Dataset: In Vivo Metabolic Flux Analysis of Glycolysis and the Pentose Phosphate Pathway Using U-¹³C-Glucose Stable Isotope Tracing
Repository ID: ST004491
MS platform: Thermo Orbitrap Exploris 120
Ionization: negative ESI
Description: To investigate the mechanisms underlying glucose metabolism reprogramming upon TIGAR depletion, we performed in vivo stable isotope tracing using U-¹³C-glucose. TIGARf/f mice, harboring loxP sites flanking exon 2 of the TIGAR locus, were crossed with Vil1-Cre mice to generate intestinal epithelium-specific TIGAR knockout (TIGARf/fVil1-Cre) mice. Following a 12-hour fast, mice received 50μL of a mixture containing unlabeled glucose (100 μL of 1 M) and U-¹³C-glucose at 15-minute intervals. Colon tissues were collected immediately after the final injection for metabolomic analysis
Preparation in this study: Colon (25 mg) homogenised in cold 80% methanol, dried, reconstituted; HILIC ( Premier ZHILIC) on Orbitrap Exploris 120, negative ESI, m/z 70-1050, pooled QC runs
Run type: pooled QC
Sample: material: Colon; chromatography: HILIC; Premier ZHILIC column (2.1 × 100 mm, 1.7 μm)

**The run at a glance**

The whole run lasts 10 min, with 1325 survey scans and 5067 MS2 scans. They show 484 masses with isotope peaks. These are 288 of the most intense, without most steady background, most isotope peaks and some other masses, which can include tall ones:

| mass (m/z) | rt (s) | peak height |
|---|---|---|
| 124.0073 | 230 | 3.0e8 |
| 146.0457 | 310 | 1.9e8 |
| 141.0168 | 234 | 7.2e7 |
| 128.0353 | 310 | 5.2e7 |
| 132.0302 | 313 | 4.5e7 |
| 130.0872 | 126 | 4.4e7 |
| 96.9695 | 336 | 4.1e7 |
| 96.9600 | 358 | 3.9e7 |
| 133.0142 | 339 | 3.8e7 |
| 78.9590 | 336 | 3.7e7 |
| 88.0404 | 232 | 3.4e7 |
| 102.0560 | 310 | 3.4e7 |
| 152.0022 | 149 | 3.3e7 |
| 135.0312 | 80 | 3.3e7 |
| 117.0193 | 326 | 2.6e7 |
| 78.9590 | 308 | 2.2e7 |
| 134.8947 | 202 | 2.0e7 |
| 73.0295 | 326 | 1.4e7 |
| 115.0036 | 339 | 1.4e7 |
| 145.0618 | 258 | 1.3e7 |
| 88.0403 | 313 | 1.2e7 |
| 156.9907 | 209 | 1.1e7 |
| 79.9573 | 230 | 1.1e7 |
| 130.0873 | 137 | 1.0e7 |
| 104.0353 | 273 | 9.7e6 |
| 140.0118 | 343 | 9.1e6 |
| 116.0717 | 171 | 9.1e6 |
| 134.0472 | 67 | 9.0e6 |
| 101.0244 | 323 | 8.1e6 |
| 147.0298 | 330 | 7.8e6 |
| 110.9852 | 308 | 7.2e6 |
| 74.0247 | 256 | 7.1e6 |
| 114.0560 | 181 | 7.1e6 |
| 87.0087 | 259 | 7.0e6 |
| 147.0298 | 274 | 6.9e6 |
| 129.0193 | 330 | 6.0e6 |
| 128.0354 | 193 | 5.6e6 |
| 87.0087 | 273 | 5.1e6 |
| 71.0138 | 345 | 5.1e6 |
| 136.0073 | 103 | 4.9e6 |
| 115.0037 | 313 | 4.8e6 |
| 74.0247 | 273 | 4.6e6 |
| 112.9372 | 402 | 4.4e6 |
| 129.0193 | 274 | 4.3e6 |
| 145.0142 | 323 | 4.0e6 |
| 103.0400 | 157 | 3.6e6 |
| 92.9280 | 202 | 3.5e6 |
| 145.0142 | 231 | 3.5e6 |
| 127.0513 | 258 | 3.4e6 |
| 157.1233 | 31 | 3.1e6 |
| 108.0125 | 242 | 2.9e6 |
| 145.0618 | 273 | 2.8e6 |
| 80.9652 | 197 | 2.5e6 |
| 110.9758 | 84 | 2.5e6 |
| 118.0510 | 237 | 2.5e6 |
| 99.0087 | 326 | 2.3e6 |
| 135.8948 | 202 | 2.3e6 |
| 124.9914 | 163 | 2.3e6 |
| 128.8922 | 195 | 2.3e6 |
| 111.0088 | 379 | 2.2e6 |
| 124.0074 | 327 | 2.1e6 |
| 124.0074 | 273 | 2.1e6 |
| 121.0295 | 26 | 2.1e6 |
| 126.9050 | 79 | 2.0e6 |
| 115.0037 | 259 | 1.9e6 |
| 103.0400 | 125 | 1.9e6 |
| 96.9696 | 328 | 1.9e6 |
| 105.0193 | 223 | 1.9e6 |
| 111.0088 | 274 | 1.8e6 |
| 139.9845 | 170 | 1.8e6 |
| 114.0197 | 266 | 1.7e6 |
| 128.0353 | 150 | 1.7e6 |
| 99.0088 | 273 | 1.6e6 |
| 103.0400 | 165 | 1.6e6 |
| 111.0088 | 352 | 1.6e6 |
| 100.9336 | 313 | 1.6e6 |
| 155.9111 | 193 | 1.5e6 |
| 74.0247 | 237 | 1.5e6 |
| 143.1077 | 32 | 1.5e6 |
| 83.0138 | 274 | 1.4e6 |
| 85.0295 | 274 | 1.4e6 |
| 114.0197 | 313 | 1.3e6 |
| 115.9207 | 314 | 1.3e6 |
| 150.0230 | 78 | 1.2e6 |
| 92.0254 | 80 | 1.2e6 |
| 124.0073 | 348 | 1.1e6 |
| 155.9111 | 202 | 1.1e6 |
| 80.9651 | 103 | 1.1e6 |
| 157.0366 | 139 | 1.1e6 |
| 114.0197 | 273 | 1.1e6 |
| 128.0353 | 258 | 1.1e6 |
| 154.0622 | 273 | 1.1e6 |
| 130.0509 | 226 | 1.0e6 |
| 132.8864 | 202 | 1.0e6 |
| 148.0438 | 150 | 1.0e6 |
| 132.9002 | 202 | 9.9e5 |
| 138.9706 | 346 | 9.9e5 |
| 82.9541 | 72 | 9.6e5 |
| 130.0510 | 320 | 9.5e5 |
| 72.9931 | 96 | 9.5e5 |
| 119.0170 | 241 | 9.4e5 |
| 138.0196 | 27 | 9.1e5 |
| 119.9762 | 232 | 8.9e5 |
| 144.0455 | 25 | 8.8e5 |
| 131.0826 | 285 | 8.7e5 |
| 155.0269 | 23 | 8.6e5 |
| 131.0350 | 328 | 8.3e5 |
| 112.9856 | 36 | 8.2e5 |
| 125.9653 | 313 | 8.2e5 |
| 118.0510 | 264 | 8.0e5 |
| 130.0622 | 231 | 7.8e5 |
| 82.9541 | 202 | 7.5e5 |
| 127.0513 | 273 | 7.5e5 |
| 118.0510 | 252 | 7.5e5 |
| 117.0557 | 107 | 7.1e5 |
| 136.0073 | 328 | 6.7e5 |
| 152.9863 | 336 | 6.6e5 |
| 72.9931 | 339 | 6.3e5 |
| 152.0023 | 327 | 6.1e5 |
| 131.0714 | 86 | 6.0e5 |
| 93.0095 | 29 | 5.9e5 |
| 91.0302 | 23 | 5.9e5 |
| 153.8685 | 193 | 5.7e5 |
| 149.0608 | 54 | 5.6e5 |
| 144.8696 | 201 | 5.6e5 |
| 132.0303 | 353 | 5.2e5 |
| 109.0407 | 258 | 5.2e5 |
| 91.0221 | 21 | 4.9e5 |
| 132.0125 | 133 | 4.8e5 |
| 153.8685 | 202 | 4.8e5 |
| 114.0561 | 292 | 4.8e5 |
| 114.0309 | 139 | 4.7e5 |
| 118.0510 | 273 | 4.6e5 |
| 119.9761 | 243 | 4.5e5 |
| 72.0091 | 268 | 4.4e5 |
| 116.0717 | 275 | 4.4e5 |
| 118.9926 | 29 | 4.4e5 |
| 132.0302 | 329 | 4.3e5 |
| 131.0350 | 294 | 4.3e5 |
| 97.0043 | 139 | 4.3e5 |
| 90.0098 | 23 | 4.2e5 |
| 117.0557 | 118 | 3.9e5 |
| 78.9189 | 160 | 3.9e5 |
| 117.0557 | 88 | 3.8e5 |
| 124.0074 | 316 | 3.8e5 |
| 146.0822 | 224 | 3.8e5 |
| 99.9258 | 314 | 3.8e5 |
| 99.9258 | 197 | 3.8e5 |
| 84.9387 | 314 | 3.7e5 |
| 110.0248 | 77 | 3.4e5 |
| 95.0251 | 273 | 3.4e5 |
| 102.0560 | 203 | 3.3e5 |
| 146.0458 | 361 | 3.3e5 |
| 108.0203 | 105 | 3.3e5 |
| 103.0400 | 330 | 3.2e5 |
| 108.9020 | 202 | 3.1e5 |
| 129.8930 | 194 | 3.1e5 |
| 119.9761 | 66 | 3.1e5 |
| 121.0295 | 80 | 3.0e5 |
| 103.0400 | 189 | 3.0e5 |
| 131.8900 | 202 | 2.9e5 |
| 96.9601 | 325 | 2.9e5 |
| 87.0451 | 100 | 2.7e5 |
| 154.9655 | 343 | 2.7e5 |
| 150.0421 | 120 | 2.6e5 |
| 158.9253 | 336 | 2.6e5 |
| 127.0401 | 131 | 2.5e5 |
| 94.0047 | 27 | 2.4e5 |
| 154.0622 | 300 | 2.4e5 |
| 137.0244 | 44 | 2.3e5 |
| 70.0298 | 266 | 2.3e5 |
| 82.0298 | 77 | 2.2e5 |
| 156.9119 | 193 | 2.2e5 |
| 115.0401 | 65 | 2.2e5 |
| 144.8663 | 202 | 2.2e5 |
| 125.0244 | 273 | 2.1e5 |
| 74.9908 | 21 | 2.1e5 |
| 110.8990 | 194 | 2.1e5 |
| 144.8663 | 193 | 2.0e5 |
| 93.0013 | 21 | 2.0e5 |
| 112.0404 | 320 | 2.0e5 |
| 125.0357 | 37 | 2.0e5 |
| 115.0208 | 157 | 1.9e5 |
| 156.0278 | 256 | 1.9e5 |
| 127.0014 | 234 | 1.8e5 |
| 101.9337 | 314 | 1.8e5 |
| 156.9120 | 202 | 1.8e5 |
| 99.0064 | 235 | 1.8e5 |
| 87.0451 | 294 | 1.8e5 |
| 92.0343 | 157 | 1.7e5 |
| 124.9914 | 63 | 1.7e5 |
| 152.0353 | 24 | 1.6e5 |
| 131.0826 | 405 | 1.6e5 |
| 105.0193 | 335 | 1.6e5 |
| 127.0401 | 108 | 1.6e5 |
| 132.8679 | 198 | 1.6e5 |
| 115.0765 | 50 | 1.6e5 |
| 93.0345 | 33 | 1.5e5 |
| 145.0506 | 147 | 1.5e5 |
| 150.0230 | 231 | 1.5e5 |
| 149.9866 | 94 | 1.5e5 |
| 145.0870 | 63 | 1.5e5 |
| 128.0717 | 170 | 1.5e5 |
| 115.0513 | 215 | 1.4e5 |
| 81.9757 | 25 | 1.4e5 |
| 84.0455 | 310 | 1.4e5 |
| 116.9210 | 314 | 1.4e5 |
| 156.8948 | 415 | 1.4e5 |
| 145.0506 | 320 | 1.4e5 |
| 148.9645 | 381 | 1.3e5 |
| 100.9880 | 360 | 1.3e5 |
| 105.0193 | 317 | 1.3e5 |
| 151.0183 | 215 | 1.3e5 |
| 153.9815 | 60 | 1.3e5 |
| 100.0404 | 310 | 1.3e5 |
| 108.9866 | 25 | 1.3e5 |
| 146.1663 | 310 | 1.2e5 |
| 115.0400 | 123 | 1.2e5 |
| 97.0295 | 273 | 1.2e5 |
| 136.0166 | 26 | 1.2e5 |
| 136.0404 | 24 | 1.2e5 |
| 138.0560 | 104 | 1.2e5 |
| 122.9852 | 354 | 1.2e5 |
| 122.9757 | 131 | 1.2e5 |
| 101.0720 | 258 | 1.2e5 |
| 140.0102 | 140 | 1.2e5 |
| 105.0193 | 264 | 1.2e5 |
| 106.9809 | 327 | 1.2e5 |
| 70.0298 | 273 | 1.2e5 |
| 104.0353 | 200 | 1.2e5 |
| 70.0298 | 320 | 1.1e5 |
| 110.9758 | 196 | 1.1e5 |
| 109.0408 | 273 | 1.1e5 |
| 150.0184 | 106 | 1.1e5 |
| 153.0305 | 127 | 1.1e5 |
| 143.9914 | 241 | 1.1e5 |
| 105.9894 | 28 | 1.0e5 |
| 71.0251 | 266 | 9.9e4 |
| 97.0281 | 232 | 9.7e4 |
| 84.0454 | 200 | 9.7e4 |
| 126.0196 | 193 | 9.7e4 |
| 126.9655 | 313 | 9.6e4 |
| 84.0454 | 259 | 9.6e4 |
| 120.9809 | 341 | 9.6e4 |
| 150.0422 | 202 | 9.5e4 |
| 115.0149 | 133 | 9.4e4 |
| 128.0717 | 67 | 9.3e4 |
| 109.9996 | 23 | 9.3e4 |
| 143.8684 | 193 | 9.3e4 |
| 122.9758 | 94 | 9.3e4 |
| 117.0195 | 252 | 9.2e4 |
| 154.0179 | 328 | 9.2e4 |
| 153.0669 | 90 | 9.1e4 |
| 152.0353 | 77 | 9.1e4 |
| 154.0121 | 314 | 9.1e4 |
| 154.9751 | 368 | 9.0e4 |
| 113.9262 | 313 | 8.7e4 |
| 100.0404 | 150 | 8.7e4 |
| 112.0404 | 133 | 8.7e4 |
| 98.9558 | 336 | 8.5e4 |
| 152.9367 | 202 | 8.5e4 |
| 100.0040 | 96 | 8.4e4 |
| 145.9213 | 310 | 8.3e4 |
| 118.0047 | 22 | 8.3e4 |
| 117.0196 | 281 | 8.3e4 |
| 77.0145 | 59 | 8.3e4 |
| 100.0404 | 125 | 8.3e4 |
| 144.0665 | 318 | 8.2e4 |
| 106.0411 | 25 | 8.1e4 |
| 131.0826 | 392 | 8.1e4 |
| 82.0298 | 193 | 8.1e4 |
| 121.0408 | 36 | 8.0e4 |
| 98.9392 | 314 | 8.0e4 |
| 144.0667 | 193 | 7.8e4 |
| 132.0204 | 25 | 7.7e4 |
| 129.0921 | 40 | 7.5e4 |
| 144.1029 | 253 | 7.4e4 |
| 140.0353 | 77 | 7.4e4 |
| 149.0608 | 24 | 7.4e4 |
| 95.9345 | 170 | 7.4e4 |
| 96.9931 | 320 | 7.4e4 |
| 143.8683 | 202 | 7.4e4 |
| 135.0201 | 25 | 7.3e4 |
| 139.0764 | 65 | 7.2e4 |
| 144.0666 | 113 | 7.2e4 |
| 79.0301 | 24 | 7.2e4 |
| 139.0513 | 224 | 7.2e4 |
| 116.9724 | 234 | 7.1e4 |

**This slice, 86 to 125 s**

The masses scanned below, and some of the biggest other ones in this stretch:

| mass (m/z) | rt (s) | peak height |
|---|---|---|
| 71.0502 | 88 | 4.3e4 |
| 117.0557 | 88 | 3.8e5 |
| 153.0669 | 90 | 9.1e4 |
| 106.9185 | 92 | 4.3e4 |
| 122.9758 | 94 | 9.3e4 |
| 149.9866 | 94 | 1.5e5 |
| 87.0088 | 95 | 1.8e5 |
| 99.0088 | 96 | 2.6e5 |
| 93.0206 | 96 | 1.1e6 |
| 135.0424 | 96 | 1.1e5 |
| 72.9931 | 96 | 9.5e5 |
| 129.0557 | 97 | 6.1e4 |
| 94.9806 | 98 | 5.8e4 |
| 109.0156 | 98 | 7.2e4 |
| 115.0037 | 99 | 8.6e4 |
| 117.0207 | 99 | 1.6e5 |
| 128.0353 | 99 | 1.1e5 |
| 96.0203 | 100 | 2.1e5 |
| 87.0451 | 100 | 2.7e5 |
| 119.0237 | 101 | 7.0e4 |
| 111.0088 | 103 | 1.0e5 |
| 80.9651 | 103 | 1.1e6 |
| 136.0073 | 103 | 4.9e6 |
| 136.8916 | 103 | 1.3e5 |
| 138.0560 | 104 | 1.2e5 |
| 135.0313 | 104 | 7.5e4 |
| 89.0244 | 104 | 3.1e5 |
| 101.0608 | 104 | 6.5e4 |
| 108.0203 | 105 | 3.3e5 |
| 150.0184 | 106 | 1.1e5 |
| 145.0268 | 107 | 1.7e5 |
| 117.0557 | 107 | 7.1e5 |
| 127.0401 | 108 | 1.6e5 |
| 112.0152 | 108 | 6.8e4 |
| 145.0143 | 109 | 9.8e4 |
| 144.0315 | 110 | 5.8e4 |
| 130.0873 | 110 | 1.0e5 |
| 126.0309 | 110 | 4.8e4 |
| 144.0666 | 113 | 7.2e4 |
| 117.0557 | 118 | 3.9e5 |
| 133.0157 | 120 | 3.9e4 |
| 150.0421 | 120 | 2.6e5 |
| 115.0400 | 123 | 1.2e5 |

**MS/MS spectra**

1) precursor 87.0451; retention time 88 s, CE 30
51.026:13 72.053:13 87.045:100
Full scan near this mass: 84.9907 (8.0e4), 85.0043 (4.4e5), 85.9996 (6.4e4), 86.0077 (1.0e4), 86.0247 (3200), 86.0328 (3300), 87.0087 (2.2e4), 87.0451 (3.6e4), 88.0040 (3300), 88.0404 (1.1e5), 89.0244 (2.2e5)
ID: Composition C4H7O2-; not identified further. May be an in-source fragment.

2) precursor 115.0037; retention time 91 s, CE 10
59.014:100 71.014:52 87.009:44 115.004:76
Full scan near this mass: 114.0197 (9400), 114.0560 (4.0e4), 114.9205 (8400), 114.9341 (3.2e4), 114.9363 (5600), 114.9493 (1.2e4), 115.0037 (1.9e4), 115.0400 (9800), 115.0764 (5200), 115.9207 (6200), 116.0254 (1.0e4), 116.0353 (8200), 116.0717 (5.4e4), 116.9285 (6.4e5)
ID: C4H3O4-; most likely C4H4O4 as [M-H]-. No structure assigned.
Structure candidates for C4H4O4 [M-H]-, most likely first: 2-formyloxyprop-2-enoic acid, C=C(OC=O)C(=O)O, p=0.04; 3,3-dihydroxyfuran-2-one, O=C1OC=CC1(O)O, p=0.04; Formylpyruvate, O=CCC(=O)C(=O)O, p=0.04; other, p=0.88
Peaks: 59.014 C2H3O2- loss of C2O2; 71.014 C3H3O2- loss of CO2; 87.009 C3H3O3- loss of CO; 115.004 C4H3O4- (precursor)

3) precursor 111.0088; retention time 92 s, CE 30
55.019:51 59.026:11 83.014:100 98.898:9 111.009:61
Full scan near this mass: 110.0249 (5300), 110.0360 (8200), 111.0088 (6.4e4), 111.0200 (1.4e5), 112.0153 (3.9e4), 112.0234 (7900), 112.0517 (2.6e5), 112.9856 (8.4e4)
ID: C5H3O3-; most likely C5H4O3 as [M-H]-. No structure assigned.
Structure candidates for C5H4O3 [M-H]-, most likely first: 3-hydroxy-2H-pyran-2-one, O=c1occcc1O, p=0.35; 3-Hydroxy-4H-pyran-4-one, O=c1ccocc1O, p=0.10; 5-hydroxyfuran-2-carbaldehyde, O=Cc1ccc(O)o1, p=0.03; other, p=0.52
Peaks: 55.019 C3H3O- loss of C2O2; 83.014 C4H3O2- loss of CO; 111.009 C5H3O3- (precursor)

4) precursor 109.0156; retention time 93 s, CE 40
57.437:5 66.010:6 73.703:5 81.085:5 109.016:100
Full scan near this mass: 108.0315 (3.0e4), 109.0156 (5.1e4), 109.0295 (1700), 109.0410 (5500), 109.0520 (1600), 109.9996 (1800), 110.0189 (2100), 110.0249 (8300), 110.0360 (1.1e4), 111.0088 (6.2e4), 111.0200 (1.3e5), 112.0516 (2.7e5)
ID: Best ion formula, uncertain: C3HN4O-. This scan alone may not settle the call.

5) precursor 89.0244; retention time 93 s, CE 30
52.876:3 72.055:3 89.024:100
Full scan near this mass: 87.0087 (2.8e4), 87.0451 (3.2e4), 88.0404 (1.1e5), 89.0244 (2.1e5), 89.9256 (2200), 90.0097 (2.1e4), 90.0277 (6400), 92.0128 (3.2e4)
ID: Composition C3H5O3-; not identified further. This scan alone may not settle the call.

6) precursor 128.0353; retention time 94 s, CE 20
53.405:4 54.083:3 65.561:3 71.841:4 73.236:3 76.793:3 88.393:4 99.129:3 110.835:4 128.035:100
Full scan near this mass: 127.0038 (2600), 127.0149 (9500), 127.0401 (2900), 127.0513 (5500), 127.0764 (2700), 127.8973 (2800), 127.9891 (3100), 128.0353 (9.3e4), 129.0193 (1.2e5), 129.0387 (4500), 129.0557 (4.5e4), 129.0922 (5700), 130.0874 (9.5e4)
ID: Composition C5H6NO3-; not identified further. This scan alone may not settle the call.

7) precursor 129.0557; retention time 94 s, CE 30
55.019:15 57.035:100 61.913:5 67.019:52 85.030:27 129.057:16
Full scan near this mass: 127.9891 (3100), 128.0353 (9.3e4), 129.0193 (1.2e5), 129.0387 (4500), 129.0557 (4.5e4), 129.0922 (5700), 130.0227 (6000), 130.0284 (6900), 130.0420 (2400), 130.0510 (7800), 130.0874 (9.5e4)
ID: Composition C6H9O3-; not identified further.
Peaks: 55.019 C3H3O- loss of C3H6O2; 57.035 C3H5O- loss of C3H4O2; 67.019 C4H3O- loss of C2H6O2; 85.030 C4H5O2- loss of C2H4O; 129.057 C6H9O3- (precursor)

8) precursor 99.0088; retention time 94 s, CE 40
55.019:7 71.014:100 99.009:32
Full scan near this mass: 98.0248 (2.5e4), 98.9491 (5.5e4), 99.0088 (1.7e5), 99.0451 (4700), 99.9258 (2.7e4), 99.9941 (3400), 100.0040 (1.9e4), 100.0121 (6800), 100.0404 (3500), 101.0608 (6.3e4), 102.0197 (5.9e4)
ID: Composition C4H3O3-; not identified further.
Peaks: 55.019 C3H3O- loss of CO2; 71.014 C3H3O2- loss of CO; 99.009 C4H3O3- (precursor)

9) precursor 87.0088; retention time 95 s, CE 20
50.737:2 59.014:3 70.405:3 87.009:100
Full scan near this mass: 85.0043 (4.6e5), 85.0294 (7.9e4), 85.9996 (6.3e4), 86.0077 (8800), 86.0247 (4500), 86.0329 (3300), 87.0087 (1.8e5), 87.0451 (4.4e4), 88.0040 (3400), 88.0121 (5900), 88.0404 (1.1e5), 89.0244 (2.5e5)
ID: Composition C3H3O3-; not identified further. May be an in-source fragment.

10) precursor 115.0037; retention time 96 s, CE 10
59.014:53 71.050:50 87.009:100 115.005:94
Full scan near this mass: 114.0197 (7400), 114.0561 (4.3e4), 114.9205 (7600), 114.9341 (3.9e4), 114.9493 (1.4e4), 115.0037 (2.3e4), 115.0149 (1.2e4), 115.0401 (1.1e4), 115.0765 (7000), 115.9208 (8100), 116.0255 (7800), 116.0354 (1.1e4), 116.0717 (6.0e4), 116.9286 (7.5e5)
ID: C4H3O4-; most likely C4H4O4 as [M-H]-. No structure assigned.
Structure candidates for C4H4O4 [M-H]-, most likely first: Glycolide, O=C1COC(=O)CO1, p=0.22; 2,3,4-trihydroxycyclobut-2-en-1-one, O=C1C(O)=C(O)C1O, p=0.09; other, p=0.69
Peaks: 59.014 C2H3O2- loss of C2O2; 87.009 C3H3O3- loss of CO; 115.005 C4H3O4- (precursor)

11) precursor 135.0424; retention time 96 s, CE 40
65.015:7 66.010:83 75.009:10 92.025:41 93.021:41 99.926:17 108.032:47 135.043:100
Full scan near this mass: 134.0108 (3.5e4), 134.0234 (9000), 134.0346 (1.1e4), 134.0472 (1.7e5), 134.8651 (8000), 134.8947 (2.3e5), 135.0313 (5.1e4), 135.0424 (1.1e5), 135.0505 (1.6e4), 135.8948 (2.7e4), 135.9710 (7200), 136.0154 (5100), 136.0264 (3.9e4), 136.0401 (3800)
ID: C4H3N6-; most likely C4H4N6 as [M-H]-. No structure assigned.

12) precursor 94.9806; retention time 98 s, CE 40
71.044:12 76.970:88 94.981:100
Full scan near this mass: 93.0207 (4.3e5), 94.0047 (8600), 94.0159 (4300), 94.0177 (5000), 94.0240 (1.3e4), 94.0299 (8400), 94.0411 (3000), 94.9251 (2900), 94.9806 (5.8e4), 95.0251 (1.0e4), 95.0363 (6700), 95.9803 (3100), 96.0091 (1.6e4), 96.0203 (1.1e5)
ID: Composition CH3O3S-; not identified further. May be an in-source fragment.
Peaks: 76.970 CHO2S- loss of H2O; 94.981 CH3O3S- (precursor)

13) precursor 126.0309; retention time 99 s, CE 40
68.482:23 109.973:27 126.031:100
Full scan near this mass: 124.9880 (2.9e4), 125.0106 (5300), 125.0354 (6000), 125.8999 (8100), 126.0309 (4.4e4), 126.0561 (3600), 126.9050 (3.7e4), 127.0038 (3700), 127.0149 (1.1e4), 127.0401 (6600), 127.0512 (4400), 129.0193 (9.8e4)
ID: Best ion formula, uncertain: C4H4N3O2-. Another ion of the same compound would help confirm this.

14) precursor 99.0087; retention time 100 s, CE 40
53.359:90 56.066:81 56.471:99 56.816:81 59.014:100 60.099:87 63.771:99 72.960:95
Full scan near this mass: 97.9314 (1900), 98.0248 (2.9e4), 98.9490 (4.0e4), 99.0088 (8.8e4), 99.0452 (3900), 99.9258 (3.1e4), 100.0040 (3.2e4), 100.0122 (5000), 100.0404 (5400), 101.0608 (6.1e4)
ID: Composition C4H3O3-; not identified further. Much of the strong signal is not assigned to this ion.

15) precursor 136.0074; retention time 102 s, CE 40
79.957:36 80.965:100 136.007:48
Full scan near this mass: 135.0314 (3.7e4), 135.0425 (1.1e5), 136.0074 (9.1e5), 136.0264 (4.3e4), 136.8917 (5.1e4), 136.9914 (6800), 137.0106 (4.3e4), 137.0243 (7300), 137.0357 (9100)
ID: C3H6NO3S-; most likely C3H7NO3S as [M-H]-. No structure assigned.
Structure candidates for C3H7NO3S [M-H]-, most likely first: 3-iminopropane-1-sulfonic acid, N=CCCS(=O)(=O)O, p=0.17; (ethenylamino)methanesulfonic acid, C=CNCS(=O)(=O)O, p=0.17; 1-aminoprop-2-ene-1-sulfonic acid, C=CC(N)S(=O)(=O)O, p=0.06; other, p=0.60
Peaks: 80.965 HO3S- loss of C3H5N; 136.007 C3H6NO3S- (precursor)

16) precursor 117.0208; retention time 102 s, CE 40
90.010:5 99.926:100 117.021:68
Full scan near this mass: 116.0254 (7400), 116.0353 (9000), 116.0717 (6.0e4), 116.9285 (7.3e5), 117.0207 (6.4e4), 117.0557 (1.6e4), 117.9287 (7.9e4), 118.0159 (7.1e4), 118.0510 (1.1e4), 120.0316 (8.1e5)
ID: Reads as inorganic or metal-containing ion. The spectrum may be mixed.

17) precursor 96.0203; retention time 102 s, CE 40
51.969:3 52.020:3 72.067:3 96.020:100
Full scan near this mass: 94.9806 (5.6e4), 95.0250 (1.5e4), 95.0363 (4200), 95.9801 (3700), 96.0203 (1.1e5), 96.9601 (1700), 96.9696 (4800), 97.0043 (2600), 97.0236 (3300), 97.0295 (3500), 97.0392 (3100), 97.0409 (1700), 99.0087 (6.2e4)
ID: Best ion formula, uncertain: C3H2N3O-.

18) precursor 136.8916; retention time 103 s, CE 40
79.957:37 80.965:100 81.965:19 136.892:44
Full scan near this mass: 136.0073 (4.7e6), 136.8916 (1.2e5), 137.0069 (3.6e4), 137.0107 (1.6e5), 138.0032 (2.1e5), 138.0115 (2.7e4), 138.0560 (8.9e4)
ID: Reads as inorganic or metal-containing ion. The spectrum may be mixed.

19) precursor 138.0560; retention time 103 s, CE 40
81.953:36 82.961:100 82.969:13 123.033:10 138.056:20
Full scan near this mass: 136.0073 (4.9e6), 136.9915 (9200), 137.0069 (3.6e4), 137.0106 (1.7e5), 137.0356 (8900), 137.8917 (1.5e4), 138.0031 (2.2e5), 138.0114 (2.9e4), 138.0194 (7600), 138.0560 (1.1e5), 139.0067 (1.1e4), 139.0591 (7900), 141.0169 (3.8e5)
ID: Best ion formula, uncertain: C7H8NO2-. Much of the strong signal is not assigned to this ion. The spectrum may be mixed.

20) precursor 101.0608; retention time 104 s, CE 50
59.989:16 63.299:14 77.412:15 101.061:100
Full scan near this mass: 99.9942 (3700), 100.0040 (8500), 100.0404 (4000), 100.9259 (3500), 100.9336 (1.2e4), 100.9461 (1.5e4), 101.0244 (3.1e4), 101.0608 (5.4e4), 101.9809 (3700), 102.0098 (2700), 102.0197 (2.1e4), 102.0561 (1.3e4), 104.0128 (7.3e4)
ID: Composition C5H9O2-; not identified further. This scan alone may not settle the call. The spectrum may be mixed.

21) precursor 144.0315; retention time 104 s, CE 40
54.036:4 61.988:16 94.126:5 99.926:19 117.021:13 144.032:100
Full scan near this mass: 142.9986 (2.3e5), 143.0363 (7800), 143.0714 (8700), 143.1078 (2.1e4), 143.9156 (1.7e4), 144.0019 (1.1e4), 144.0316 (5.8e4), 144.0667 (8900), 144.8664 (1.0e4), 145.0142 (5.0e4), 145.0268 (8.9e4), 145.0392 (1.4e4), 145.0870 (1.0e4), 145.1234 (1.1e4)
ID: Best ion formula, uncertain: C6H2N5-.

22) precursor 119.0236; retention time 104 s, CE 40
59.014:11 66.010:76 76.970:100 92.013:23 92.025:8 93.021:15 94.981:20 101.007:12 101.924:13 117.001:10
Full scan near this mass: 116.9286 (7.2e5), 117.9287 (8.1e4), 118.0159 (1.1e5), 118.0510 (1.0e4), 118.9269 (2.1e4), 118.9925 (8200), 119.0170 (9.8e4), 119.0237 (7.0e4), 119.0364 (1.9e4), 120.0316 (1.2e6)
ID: Low-mass fragments fit 59.014 C2H3O2-. No confident formula. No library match. The spectrum may be mixed.

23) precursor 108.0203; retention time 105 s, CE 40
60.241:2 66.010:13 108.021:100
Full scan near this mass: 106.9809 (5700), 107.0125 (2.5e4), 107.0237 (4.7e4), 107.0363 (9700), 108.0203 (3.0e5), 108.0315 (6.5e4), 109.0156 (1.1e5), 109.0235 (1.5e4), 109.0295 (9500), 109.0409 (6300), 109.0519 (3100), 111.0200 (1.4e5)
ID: C4H2N3O-; most likely C4H3N3O as [M-H]-. No structure assigned. This scan alone may not settle the call.

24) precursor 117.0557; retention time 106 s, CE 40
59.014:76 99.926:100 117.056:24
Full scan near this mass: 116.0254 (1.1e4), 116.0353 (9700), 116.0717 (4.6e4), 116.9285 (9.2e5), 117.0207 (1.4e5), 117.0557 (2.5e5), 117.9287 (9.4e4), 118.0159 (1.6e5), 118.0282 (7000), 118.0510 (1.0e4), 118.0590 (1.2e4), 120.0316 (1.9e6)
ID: Composition C5H9O3-; not identified further. The spectrum may be mixed.

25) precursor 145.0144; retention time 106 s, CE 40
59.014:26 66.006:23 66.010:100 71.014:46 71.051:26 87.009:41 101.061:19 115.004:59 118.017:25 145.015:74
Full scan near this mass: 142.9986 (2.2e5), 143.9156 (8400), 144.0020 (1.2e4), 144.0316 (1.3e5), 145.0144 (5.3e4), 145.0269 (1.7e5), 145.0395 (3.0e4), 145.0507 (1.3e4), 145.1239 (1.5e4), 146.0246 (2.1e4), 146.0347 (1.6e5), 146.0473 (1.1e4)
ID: Composition C5H5O5-; not identified further. The spectrum may be mixed.

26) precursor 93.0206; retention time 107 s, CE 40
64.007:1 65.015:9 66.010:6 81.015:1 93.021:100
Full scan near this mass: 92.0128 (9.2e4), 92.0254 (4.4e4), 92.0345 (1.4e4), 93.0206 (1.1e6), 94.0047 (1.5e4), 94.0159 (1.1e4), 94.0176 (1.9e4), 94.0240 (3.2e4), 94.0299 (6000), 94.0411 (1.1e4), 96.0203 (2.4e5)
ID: C3HN4-; most likely C3H2N4 as [M-H]-. No structure assigned.

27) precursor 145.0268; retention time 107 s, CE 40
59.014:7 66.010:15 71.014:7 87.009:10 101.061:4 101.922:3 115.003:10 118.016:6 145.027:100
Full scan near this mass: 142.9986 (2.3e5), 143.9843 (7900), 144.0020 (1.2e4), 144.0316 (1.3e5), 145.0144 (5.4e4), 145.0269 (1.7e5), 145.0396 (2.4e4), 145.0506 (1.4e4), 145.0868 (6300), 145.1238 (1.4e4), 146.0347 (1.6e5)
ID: C5HN6-; most likely C5H2N6 as [M-H]-. No structure assigned.

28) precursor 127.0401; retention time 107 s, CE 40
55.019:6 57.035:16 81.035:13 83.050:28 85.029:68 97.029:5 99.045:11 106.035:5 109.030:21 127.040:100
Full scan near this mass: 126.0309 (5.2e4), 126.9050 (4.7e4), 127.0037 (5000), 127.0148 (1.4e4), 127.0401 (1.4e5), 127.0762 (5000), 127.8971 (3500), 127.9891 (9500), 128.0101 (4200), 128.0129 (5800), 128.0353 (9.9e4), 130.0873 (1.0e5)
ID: Composition C6H7O3-; not identified further.
Peaks: 55.019 C3H3O- loss of C3H4O2; 57.035 C3H5O- loss of C3H2O2; 81.035 C5H5O- loss of CH2O2; 83.050 C5H7O- loss of CO2; 85.029 C4H5O2- loss of C2H2O; 97.029 C5H5O2- loss of CH2O; 99.045 C5H7O2- loss of CO; 109.030 C6H5O2- loss of H2O; 127.040 C6H7O3- (precursor)

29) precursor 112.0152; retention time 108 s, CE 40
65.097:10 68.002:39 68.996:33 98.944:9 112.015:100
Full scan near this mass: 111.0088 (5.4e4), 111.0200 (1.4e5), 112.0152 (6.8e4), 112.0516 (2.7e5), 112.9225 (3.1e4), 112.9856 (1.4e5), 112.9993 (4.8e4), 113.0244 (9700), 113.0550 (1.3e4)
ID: C3H2N3O2-; most likely C3H3N3O2 as [M-H]-. No structure assigned. The spectrum may be mixed.

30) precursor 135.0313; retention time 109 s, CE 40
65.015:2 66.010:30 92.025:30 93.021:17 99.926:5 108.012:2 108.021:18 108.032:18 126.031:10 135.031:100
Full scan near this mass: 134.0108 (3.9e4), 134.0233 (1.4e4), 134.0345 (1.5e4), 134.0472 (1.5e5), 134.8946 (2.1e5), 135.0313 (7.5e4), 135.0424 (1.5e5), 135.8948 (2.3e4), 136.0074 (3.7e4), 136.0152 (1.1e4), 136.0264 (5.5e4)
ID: Composition C5H3N4O-; not identified further.
Peaks: 65.015 C3HN2- loss of C2H2N2O; 92.025 C4H2N3- loss of HNCO; 108.021 C4H2N3O- loss of HCN; 135.031 C5H3N4O- (precursor)

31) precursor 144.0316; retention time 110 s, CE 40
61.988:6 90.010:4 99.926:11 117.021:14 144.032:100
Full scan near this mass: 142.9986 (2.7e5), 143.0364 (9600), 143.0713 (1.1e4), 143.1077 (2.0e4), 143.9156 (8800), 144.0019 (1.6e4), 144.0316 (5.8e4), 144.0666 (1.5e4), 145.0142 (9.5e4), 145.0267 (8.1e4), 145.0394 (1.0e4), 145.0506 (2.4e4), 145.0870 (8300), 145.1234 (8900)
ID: Best ion formula, uncertain: C6H2N5-.
Peaks: 90.010 C4N3- loss of C2H2N2; 144.032 C6H2N5- (precursor)

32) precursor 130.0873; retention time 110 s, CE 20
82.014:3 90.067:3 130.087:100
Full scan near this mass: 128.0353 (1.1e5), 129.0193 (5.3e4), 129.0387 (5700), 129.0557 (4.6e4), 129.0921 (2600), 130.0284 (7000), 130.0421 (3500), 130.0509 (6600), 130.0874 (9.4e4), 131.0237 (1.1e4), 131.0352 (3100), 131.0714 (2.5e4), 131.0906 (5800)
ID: Best ion formula, uncertain: C6H12NO2-. This scan alone may not settle the call.

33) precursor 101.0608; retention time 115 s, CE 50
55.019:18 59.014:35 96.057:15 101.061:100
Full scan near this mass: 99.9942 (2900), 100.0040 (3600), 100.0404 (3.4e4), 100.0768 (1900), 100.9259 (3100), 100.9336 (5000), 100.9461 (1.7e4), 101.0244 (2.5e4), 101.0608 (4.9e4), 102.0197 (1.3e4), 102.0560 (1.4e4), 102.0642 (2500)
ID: C5H9O2-; most likely C5H10O2 as [M-H]-. No structure assigned. The spectrum may be mixed.
Structure candidates for C5H10O2 [M-H]-, most likely first: Propyl acetate, CCCOC(C)=O, p=0.35; 2-methylcyclobutane-1,1-diol, CC1CCC1(O)O, p=0.08; Methyl isobutyrate, COC(=O)C(C)C, p=0.03; other, p=0.54
Peaks: 55.019 C3H3O- loss of C2H6O; 59.014 C2H3O2- loss of C3H6; 101.061 C5H9O2- (precursor)

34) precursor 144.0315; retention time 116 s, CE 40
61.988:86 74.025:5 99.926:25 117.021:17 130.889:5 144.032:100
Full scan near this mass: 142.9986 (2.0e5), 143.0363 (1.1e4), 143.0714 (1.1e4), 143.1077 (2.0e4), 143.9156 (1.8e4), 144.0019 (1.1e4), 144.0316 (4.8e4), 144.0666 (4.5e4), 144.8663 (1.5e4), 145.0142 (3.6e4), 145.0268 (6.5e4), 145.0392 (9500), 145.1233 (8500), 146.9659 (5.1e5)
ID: Best ion formula, uncertain: C6H2N5-. The spectrum may be mixed.

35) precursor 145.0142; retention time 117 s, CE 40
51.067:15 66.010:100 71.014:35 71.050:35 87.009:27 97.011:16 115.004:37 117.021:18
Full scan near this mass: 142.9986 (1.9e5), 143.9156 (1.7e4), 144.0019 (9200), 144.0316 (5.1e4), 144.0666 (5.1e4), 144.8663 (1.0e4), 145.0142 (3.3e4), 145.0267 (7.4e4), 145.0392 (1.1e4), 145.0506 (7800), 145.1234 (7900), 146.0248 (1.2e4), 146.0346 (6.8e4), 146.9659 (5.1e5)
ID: Composition C5H5O5-; not identified further. The spectrum may be mixed.

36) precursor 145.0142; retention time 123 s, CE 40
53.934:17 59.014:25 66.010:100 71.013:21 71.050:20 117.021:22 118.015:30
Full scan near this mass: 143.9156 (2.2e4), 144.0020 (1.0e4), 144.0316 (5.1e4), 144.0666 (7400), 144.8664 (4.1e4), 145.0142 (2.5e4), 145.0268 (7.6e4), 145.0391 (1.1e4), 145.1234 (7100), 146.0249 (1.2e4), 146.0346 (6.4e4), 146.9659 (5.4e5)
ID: Composition C5H5O5-; not identified further. The spectrum may be mixed.

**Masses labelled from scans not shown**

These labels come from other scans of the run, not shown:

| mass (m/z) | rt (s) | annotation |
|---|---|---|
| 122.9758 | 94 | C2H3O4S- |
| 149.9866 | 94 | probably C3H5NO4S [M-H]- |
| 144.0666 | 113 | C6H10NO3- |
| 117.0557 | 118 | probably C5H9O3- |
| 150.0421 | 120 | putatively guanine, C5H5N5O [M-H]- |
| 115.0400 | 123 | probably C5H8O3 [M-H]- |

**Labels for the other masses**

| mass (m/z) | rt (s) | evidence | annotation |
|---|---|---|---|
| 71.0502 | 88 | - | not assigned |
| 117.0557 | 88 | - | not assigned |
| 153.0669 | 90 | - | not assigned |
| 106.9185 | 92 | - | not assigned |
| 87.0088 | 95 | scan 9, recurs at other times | probably C3H3O3- (perhaps background, or a peak's tail) |
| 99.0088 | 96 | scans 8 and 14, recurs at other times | C4H3O3- (perhaps background, or a peak's tail) |
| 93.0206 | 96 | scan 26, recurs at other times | probably C3H2N4 [M-H]- (perhaps background, or a peak's tail) |
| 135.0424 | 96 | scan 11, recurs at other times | probably C4H4N6 [M-H]- (perhaps background, or a peak's tail) |
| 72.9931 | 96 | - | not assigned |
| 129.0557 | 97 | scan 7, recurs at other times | C6H9O3- (perhaps background, or a peak's tail) |
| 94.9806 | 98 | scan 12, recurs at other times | probably CH3O3S- (perhaps background, or a peak's tail) |
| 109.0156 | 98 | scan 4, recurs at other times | tentatively C3HN4O- (perhaps background, or a peak's tail) |
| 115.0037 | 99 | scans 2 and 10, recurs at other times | probably C4H4O4 [M-H]- (perhaps background, or a peak's tail) |
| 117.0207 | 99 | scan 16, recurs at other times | probably an inorganic or metal-containing ion (perhaps background, or a peak's tail) |
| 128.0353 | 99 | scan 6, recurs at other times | probably C5H6NO3- (perhaps background, or a peak's tail) |
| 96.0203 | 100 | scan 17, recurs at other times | tentatively C3H2N3O- (perhaps background, or a peak's tail) |
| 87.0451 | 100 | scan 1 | probably C4H7O2- |
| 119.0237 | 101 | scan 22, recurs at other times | not assigned (perhaps background, or a peak's tail) |
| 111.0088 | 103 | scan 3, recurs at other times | probably C5H4O3 [M-H]- (perhaps background, or a peak's tail) |
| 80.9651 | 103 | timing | probably an in-source fragment of the molecule that gives 136.0073 (C3H7NO3S) |
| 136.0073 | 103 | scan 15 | probably C3H7NO3S [M-H]- |
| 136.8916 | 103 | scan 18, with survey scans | probably an isotope peak of 134.8947 |
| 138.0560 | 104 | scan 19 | tentatively C7H8NO2- (the spectrum may be mixed) |
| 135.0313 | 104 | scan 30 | C5H3N4O- |
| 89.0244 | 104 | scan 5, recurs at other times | probably C3H5O3- (perhaps background, or a peak's tail) |
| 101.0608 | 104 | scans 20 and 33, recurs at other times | probably C5H10O2 [M-H]- (the spectrum may be mixed) (perhaps background, or a peak's tail) |
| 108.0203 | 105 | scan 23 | probably C4H3N3O [M-H]- |
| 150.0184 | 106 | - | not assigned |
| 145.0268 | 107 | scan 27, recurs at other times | probably C5H2N6 [M-H]- (perhaps background, or a peak's tail) |
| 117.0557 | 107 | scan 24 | probably C5H9O3- (the spectrum may be mixed) |
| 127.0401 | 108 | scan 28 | C6H7O3- |
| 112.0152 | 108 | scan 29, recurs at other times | probably C3H3N3O2 [M-H]- (the spectrum may be mixed) (perhaps background, or a peak's tail) |
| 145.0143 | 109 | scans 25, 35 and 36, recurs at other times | probably C5H5O5- (the spectrum may be mixed) (perhaps background, or a peak's tail) |
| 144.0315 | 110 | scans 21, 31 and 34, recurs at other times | tentatively C6H2N5- (perhaps background, or a peak's tail) |
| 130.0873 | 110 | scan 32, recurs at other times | tentatively C6H12NO2- (perhaps background, or a peak's tail) |
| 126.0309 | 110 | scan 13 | tentatively C4H4N3O2- |
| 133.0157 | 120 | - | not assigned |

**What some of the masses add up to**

- At 103 s, 2 masses probably come from one molecule, C3H7NO3S: 136.0073 [M-H]- and 80.9651 fragment.